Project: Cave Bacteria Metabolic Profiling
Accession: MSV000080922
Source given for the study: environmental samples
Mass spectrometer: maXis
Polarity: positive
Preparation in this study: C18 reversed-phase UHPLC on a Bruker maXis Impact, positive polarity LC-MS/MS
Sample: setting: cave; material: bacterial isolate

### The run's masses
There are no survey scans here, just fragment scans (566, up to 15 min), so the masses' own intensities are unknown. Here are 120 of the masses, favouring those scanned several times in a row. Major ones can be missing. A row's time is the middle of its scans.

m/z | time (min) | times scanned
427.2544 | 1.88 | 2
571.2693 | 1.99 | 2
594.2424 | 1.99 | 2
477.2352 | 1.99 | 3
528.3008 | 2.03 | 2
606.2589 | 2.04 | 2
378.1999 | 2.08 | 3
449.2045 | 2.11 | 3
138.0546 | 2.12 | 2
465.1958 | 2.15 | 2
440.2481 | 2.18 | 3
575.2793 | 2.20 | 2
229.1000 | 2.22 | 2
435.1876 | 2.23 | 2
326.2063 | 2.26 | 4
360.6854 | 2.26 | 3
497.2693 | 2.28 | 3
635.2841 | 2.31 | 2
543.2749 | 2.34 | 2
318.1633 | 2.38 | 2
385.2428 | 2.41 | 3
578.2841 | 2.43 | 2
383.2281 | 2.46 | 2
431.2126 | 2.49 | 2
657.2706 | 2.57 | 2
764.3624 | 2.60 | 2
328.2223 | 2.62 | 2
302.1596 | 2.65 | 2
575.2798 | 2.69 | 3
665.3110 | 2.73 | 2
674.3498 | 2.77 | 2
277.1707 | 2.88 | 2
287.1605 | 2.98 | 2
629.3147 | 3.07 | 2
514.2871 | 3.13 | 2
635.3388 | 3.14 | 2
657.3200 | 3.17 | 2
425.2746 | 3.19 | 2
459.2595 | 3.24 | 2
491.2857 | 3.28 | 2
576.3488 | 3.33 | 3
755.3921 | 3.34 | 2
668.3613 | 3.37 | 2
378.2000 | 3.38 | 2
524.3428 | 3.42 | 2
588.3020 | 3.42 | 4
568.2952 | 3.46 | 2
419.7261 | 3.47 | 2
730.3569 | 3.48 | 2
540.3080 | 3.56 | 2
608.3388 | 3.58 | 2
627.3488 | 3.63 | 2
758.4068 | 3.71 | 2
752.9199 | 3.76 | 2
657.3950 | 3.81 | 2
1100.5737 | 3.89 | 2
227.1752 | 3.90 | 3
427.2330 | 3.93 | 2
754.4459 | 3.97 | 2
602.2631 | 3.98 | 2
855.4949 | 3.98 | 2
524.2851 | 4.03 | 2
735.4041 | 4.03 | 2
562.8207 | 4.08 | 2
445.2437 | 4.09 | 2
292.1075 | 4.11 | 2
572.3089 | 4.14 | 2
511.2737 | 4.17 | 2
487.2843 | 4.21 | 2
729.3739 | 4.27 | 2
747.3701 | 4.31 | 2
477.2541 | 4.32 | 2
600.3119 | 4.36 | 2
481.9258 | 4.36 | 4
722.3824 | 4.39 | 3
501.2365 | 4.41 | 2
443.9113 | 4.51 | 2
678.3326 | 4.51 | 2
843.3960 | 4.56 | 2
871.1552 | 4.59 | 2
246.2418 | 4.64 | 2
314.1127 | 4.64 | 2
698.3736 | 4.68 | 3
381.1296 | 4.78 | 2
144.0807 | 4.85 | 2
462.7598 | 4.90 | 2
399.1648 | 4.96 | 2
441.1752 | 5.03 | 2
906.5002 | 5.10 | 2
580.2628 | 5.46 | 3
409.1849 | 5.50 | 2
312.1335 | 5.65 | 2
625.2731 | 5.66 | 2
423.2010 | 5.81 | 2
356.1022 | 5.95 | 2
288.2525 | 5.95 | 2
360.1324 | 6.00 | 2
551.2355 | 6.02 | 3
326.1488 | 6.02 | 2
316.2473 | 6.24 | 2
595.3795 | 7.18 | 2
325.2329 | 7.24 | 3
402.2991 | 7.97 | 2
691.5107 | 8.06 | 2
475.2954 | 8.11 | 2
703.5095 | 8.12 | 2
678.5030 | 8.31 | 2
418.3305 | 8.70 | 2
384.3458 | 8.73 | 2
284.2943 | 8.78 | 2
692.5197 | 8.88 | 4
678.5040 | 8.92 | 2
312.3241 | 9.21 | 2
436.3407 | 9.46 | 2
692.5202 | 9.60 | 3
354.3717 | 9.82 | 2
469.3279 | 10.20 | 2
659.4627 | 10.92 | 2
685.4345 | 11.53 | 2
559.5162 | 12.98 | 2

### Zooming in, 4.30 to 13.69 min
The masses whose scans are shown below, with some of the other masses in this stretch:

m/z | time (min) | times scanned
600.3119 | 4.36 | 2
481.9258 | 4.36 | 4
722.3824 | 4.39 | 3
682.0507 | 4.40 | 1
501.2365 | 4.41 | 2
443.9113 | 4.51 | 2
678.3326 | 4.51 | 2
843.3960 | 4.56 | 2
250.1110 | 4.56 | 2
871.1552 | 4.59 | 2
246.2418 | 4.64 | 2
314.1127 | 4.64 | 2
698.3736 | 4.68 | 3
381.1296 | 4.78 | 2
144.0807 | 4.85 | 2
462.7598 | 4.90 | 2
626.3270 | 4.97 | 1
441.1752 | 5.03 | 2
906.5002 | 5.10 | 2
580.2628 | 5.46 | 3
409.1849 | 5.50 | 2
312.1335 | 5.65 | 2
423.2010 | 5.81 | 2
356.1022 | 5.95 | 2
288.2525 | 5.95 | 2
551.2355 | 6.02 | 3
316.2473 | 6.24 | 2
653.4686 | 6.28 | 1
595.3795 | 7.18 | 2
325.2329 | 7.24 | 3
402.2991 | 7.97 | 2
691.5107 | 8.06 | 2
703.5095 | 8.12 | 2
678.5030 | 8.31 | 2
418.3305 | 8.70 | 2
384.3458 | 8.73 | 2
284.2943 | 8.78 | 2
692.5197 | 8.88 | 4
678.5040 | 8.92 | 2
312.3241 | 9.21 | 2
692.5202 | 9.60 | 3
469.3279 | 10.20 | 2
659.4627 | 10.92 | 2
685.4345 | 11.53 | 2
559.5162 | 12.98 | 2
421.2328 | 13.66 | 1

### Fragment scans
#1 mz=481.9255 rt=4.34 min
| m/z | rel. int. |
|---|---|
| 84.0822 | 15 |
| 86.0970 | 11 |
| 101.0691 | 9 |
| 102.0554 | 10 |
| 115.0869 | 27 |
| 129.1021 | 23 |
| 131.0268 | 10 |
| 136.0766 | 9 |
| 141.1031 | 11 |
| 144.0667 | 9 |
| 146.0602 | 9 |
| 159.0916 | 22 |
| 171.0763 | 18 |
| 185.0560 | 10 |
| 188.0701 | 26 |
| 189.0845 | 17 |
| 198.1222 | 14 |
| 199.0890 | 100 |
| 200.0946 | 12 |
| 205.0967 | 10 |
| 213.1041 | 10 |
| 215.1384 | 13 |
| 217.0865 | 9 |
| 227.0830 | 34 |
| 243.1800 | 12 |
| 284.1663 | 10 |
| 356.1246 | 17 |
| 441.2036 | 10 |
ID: Low-mass fragments fit 115.0869 C5H11N2O+, 102.0554 C4H8NO2+, 101.0691 C4H9N2O+, 86.0970 C5H12N+, 84.0822 C5H10N+. Often a marker: 84.0822 (lysine or pipecolate immonium); isomers are possible.

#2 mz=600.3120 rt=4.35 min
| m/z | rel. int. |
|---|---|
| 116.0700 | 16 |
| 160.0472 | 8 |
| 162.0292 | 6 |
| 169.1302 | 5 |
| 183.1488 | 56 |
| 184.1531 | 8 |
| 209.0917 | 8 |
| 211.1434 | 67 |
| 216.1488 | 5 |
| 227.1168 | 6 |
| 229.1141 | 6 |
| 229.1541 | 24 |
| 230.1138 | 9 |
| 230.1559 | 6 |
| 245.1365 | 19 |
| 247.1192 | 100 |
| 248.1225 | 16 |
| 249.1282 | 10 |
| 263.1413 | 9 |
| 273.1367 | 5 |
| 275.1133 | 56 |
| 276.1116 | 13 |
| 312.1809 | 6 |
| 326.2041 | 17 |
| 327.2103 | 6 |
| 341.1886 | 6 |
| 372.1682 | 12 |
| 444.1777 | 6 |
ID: Ion formula probably C29H42N7O7+. (p = 0.62).
Assigned peaks: 372.1682 C18H22N5O4+; 229.1541 C11H21N2O3+; 229.1141 C5H17N4O6+; 227.1168 C14H15N2O+; 216.1488 C13H18N3+; 211.1434 C11H19N2O2+; 209.0917 C10H13N2O3+; 183.1488 C10H19N2O+; 162.0292 C7H4N3O2+; 116.0700 C5H10NO2+

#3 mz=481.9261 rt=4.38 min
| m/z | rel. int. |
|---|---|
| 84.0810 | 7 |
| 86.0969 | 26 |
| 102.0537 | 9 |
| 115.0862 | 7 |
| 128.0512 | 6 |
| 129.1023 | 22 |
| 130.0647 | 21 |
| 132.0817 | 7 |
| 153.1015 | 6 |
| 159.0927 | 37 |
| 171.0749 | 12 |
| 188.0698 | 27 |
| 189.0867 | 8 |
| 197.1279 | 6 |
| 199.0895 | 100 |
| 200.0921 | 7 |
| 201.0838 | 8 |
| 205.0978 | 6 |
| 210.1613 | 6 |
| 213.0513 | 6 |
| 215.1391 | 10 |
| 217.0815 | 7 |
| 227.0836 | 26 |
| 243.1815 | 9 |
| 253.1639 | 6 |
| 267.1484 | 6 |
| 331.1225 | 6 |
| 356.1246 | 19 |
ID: Low-mass fragments fit 115.0862 C5H11N2O+, 102.0537 C4H8NO2+, 86.0969 C5H12N+, 84.0810 C5H10N+. Often a marker: 86.0969 (leucine or isoleucine immonium); isomers are possible.

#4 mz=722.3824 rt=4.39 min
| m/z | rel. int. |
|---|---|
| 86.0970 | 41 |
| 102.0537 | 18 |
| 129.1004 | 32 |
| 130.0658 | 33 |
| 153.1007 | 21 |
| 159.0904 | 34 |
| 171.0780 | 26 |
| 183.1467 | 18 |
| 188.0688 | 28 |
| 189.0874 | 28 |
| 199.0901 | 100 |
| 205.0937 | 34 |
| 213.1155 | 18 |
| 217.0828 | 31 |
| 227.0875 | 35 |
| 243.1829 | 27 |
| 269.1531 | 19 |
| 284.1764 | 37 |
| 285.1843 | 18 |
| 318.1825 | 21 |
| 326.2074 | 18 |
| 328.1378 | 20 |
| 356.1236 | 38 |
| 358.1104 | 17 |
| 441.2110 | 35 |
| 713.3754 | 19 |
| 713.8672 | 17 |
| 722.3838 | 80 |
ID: Low-mass fragments fit 102.0537 C4H8NO2+, 86.0970 C5H12N+. Often a marker: 86.0970 (leucine or isoleucine immonium); isomers are possible.

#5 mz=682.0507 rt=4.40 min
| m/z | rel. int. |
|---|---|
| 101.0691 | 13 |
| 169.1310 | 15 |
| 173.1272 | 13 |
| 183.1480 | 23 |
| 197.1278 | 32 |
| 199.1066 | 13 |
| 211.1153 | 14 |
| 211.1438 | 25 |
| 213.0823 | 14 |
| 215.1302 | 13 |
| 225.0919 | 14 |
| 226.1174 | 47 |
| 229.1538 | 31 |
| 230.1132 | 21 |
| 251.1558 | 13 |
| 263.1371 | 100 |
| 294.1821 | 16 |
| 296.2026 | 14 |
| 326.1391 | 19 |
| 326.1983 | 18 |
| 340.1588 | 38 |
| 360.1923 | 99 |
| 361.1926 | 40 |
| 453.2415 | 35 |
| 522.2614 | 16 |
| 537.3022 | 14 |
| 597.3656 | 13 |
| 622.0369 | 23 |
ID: Low-mass fragments fit 101.0691 C4H9N2O+.

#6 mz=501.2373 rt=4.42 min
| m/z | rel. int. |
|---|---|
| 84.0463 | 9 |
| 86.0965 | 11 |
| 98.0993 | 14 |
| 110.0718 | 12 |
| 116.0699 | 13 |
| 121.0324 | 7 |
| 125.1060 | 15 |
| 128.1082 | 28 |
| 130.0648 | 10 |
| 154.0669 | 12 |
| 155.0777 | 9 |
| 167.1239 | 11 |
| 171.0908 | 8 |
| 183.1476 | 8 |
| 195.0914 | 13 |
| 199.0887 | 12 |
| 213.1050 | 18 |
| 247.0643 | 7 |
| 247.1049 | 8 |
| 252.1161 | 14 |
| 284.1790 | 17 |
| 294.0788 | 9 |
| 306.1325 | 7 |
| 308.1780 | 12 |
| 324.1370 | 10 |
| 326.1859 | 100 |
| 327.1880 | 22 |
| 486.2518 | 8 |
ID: Low-mass fragments fit 116.0699 C5H10NO2+, 86.0965 C5H12N+, 84.0463 C4H6NO+.

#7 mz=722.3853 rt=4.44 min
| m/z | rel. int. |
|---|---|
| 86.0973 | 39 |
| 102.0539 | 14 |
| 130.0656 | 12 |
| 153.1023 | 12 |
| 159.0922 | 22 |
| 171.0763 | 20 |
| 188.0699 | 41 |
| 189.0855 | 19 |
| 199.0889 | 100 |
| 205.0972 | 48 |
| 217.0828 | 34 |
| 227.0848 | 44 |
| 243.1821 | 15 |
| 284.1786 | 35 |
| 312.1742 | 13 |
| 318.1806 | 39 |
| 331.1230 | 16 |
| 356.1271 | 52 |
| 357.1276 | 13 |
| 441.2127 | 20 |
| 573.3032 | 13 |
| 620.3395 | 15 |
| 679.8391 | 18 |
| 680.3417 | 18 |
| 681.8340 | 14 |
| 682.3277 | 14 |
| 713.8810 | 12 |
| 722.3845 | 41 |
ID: Neutral losses: C3H6 to 680.3417. Low-mass fragments fit 102.0539 C4H8NO2+, 86.0973 C5H12N+. Often a marker: 86.0973 (leucine or isoleucine immonium); isomers are possible.

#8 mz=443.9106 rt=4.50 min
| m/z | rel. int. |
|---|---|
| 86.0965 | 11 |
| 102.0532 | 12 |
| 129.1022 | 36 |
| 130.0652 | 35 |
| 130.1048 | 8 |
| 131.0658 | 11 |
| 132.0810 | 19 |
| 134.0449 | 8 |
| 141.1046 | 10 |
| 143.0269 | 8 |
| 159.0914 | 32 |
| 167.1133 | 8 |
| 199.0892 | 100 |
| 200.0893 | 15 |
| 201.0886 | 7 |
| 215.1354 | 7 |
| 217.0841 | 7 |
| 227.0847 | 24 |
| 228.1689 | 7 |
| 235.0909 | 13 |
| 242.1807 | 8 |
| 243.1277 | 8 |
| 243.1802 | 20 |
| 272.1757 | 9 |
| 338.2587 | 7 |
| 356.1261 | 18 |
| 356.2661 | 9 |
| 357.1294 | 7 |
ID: Low-mass fragments fit 102.0532 C4H8NO2+, 86.0965 C5H12N+.

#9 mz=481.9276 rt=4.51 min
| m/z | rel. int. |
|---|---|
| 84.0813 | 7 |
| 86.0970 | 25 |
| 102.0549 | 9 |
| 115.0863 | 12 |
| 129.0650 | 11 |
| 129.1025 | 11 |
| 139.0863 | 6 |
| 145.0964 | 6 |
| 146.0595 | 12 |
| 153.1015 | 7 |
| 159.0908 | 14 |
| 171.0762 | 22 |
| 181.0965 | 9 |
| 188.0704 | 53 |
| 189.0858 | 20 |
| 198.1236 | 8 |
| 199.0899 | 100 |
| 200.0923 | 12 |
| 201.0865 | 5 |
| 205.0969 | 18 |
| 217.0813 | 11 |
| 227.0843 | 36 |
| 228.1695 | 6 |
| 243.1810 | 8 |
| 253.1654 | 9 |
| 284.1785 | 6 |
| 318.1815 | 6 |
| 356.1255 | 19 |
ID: Low-mass fragments fit 115.0863 C5H11N2O+, 102.0549 C4H8NO2+, 86.0970 C5H12N+, 84.0813 C5H10N+. Often a marker: 86.0970 (leucine or isoleucine immonium); isomers are possible.

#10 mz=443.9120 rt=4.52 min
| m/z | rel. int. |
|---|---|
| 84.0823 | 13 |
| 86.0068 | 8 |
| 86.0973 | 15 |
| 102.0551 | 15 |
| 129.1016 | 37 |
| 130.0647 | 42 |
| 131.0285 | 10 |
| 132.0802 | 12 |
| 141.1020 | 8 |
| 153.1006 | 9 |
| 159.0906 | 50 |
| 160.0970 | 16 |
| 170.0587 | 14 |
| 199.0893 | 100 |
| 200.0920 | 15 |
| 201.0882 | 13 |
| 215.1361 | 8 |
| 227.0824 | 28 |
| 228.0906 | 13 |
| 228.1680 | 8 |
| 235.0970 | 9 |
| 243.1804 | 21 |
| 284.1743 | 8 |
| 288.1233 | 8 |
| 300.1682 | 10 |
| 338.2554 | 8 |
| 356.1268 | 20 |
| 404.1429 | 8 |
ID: Low-mass fragments fit 102.0551 C4H8NO2+, 86.0973 C5H12N+, 84.0823 C5H10N+.

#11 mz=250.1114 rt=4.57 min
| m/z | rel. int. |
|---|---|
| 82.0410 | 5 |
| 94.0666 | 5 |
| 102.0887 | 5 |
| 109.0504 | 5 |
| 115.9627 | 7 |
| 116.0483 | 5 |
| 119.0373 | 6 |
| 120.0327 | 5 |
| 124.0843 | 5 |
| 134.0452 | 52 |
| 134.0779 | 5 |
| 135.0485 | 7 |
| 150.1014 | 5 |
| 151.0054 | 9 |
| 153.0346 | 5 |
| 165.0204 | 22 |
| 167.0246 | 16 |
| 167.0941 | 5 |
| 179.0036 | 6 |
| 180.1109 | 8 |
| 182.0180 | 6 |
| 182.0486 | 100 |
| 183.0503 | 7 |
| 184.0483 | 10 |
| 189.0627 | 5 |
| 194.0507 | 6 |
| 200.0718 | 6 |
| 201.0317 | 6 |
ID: Ion formula probably C11H16N5S+. (p = 0.59).
Assigned peaks: 194.0507 C7H8N5S+ loss of C4H8; 182.0486 C6H8N5S+ loss of C5H8; 150.1014 C8H12N3+; 134.0452 C5H4N5+; 116.0483 C8H6N+; 109.0504 C4H5N4+; 94.0666 C6H8N+; 82.0410 C3H4N3+
Structure candidates for C11H15N5S [M+H]+, most likely first: N-(3-methylbut-2-enyl)-2-methylsulfanyl-7H-purin-6-amine, CSc1nc(NCC=C(C)C)c2[nH]cnc2n1 19%; something else 81%

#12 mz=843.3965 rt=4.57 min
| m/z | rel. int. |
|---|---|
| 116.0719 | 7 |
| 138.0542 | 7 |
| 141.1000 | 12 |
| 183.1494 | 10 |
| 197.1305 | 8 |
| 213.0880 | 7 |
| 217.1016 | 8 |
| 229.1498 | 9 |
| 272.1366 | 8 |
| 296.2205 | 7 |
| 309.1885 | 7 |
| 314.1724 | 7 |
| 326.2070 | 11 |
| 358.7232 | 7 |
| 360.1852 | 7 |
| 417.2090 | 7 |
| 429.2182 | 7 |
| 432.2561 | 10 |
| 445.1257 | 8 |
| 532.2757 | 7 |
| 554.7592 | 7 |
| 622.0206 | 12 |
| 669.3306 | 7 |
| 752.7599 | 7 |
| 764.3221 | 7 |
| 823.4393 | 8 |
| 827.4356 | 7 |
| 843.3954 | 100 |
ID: Ion formula probably C41H56N8NaO10+. This ion alone may not settle the call. (p = 0.63).
Assigned peaks: 843.3954 C41H56N8NaO10+ (precursor); 183.1494 C10H19N2O+; 141.1000 C5H14N2NaO+; 116.0719 C5H10NO2+

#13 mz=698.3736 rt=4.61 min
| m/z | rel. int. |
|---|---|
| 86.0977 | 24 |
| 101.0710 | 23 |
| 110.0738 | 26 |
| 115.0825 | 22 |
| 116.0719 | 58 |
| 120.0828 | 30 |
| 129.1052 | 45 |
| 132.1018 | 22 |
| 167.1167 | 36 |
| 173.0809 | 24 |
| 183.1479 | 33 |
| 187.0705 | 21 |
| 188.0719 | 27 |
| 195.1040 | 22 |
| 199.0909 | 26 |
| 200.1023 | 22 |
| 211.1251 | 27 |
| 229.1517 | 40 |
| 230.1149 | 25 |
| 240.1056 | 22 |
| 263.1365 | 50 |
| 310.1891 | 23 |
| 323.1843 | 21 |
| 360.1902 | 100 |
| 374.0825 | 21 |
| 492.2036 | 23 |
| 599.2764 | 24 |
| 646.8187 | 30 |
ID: Low-mass fragments fit 116.0719 C5H10NO2+, 101.0710 C4H9N2O+, 86.0977 C5H12N+. Often a marker: 86.0977 (leucine or isoleucine immonium); isomers are possible.

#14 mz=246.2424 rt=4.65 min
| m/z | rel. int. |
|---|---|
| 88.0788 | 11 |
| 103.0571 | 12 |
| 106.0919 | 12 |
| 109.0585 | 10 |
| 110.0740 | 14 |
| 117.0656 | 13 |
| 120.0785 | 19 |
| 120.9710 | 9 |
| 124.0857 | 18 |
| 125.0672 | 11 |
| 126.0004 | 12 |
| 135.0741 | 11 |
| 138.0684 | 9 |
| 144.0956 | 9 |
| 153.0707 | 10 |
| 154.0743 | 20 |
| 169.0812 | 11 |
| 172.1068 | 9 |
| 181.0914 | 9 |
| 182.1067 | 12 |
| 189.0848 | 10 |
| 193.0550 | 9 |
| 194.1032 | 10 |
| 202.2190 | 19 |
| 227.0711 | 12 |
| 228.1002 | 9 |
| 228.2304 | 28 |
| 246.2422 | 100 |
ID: Ion formula probably C14H32NO2+.

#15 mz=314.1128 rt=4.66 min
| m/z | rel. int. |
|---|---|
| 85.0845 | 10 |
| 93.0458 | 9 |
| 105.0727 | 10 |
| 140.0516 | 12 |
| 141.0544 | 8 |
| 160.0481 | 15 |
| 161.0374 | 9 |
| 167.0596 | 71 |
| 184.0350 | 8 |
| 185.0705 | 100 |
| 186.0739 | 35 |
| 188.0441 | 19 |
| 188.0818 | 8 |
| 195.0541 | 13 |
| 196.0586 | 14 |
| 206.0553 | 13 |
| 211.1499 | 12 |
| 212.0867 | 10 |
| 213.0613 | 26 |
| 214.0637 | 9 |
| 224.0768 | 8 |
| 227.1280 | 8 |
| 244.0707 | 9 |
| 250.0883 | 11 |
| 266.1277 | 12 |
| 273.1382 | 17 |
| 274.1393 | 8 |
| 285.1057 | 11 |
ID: [M+H]+ of C16H15N3O4; best candidate, uncertain: CC(O)C(NC(=O)c1cc2c(cn1)[nH]c1ccccc12)C(=O)O. (p = 0.58).
Assigned peaks: 244.0707 C12H10N3O3+ loss of C4H6O; 206.0553 C9H8N3O3+; 196.0586 C9H10NO4+; 195.0541 C12H7N2O+; 188.0818 C10H10N3O+; 188.0441 C9H6N3O2+; 185.0705 C11H9N2O+; 184.0350 C6H6N3O4+; 167.0596 C11H7N2+; 141.0544 C7H9O3+; 93.0458 C5H5N2+
Structure candidates for C16H15N3O4 [M+H]+, most likely first: CC(O)C(NC(=O)c1cc2c(cn1)[nH]c1ccccc12)C(=O)O 58%; something else 42%

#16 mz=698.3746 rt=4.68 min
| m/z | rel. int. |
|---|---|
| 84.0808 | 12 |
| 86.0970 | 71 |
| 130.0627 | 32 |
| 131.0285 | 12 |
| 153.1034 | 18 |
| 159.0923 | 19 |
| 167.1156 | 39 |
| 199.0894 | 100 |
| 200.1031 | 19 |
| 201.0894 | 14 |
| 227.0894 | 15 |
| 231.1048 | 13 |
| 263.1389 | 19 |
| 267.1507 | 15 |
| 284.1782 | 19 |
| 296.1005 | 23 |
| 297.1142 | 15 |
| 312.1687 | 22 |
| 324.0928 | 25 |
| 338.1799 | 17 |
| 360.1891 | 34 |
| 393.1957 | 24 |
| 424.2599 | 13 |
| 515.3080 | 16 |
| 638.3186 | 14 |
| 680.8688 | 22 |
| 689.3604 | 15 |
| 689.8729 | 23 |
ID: Low-mass fragments fit 86.0970 C5H12N+, 84.0808 C5H10N+. Often a marker: 86.0970 (leucine or isoleucine immonium); isomers are possible.

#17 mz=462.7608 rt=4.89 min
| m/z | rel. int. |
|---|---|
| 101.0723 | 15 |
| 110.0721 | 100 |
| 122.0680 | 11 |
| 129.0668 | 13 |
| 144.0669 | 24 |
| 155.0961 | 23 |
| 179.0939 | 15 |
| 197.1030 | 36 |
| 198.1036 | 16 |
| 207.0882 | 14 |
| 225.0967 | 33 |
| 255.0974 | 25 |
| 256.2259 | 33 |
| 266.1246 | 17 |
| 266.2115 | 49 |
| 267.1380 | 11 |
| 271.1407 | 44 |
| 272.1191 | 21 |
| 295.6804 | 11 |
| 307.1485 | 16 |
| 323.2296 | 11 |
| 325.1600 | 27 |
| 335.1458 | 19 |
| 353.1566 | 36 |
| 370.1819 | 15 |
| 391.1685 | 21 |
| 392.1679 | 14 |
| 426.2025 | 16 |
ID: Low-mass fragments fit 101.0723 C4H9N2O+.

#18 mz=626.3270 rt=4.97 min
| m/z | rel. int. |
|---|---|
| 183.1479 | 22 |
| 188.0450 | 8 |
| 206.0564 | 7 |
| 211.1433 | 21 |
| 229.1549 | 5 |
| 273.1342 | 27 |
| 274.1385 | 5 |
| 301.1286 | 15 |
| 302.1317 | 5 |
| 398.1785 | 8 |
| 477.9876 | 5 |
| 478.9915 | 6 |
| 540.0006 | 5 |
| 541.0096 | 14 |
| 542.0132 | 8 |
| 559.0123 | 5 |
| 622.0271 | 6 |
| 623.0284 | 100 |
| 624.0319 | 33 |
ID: Ion C31H44N7O7+, likely [M+H]+ of C31H43N7O7; structure open. Much of the strong signal is not assigned to this ion.

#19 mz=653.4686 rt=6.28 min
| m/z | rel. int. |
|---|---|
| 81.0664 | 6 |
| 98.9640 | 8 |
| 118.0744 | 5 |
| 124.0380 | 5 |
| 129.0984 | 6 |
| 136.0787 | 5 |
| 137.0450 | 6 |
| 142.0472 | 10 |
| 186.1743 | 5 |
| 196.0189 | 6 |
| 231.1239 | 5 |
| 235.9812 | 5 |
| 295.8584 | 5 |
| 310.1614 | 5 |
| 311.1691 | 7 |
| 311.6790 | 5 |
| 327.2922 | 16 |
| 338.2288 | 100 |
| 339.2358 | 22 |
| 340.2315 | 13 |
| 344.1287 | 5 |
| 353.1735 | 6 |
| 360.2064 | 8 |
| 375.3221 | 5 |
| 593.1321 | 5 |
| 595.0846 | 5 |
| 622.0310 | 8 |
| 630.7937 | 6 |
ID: Ion formula probably C34H66N2NaO8+. This ion alone may not settle the call. (p = 0.66).
Assigned peaks: 338.2288 C17H33NNaO4+; 311.1691 C13H27O8+; 231.1239 C11H19O5+; 142.0472 C4H9NNaO3+; 137.0450 C4H9O5+

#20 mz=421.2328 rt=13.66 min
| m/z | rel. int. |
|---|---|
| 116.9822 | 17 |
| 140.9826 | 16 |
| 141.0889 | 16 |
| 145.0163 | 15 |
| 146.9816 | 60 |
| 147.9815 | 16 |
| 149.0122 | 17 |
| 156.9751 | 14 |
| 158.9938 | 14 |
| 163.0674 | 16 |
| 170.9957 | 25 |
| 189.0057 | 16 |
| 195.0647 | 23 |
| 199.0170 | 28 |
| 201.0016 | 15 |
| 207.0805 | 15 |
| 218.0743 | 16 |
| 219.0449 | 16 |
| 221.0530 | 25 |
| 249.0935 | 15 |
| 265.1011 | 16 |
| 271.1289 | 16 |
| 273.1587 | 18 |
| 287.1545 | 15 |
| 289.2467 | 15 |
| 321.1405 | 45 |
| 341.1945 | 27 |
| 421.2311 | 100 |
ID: [M+Na]+ of C18H39O7P; best candidate, uncertain: Tri(butoxyethyl)phosphate, CCCCOCCOP(=O)(OCCOCCCC)OCCOCCCC.

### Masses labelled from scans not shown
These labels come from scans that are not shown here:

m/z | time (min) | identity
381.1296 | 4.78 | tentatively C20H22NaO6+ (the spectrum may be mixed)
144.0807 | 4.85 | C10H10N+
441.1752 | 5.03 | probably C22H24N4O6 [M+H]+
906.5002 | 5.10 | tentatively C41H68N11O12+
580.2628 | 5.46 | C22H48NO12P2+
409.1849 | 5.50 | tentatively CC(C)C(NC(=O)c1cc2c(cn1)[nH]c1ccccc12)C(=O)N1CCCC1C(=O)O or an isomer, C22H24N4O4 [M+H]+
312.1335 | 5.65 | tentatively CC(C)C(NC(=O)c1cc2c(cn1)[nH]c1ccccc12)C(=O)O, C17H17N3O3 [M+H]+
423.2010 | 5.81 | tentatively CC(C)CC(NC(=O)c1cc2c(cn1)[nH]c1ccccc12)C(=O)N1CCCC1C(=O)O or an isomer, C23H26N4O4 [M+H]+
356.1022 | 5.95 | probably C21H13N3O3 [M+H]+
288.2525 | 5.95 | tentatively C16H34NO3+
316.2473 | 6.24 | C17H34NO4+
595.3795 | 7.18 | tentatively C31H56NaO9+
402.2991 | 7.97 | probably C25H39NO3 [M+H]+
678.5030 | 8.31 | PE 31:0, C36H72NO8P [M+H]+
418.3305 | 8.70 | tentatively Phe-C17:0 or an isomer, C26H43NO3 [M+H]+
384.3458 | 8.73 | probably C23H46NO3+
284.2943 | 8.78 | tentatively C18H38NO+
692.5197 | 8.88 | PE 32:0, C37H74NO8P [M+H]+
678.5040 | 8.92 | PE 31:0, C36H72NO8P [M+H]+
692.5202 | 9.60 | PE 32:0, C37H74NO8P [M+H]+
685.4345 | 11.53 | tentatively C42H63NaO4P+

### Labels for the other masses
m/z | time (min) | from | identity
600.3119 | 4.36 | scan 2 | tentatively C29H42N7O7+
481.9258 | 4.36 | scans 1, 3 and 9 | unassigned
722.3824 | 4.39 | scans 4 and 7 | unassigned
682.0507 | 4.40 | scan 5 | unassigned
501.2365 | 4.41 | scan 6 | unassigned
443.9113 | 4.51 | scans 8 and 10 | unassigned
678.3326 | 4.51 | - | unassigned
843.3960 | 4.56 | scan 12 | tentatively C41H56N8NaO10+
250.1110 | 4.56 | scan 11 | tentatively C11H16N5S+
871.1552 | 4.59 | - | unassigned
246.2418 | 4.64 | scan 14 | tentatively C14H32NO2+
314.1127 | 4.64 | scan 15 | tentatively CC(O)C(NC(=O)c1cc2c(cn1)[nH]c1ccccc12)C(=O)O, C16H15N3O4 [M+H]+
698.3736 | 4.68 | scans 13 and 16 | unassigned
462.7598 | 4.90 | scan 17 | unassigned
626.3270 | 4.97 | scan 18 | probably C31H43N7O7 [M+H]+ (the spectrum may be mixed)
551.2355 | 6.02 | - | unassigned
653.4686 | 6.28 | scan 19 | tentatively C34H66N2NaO8+
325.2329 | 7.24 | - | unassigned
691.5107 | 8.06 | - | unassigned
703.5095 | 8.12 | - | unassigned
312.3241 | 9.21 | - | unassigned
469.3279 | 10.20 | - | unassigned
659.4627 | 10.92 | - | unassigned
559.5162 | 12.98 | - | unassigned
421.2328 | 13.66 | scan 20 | tentatively Tri(butoxyethyl)phosphate, C18H39O7P [M+Na]+, usually a lab contaminant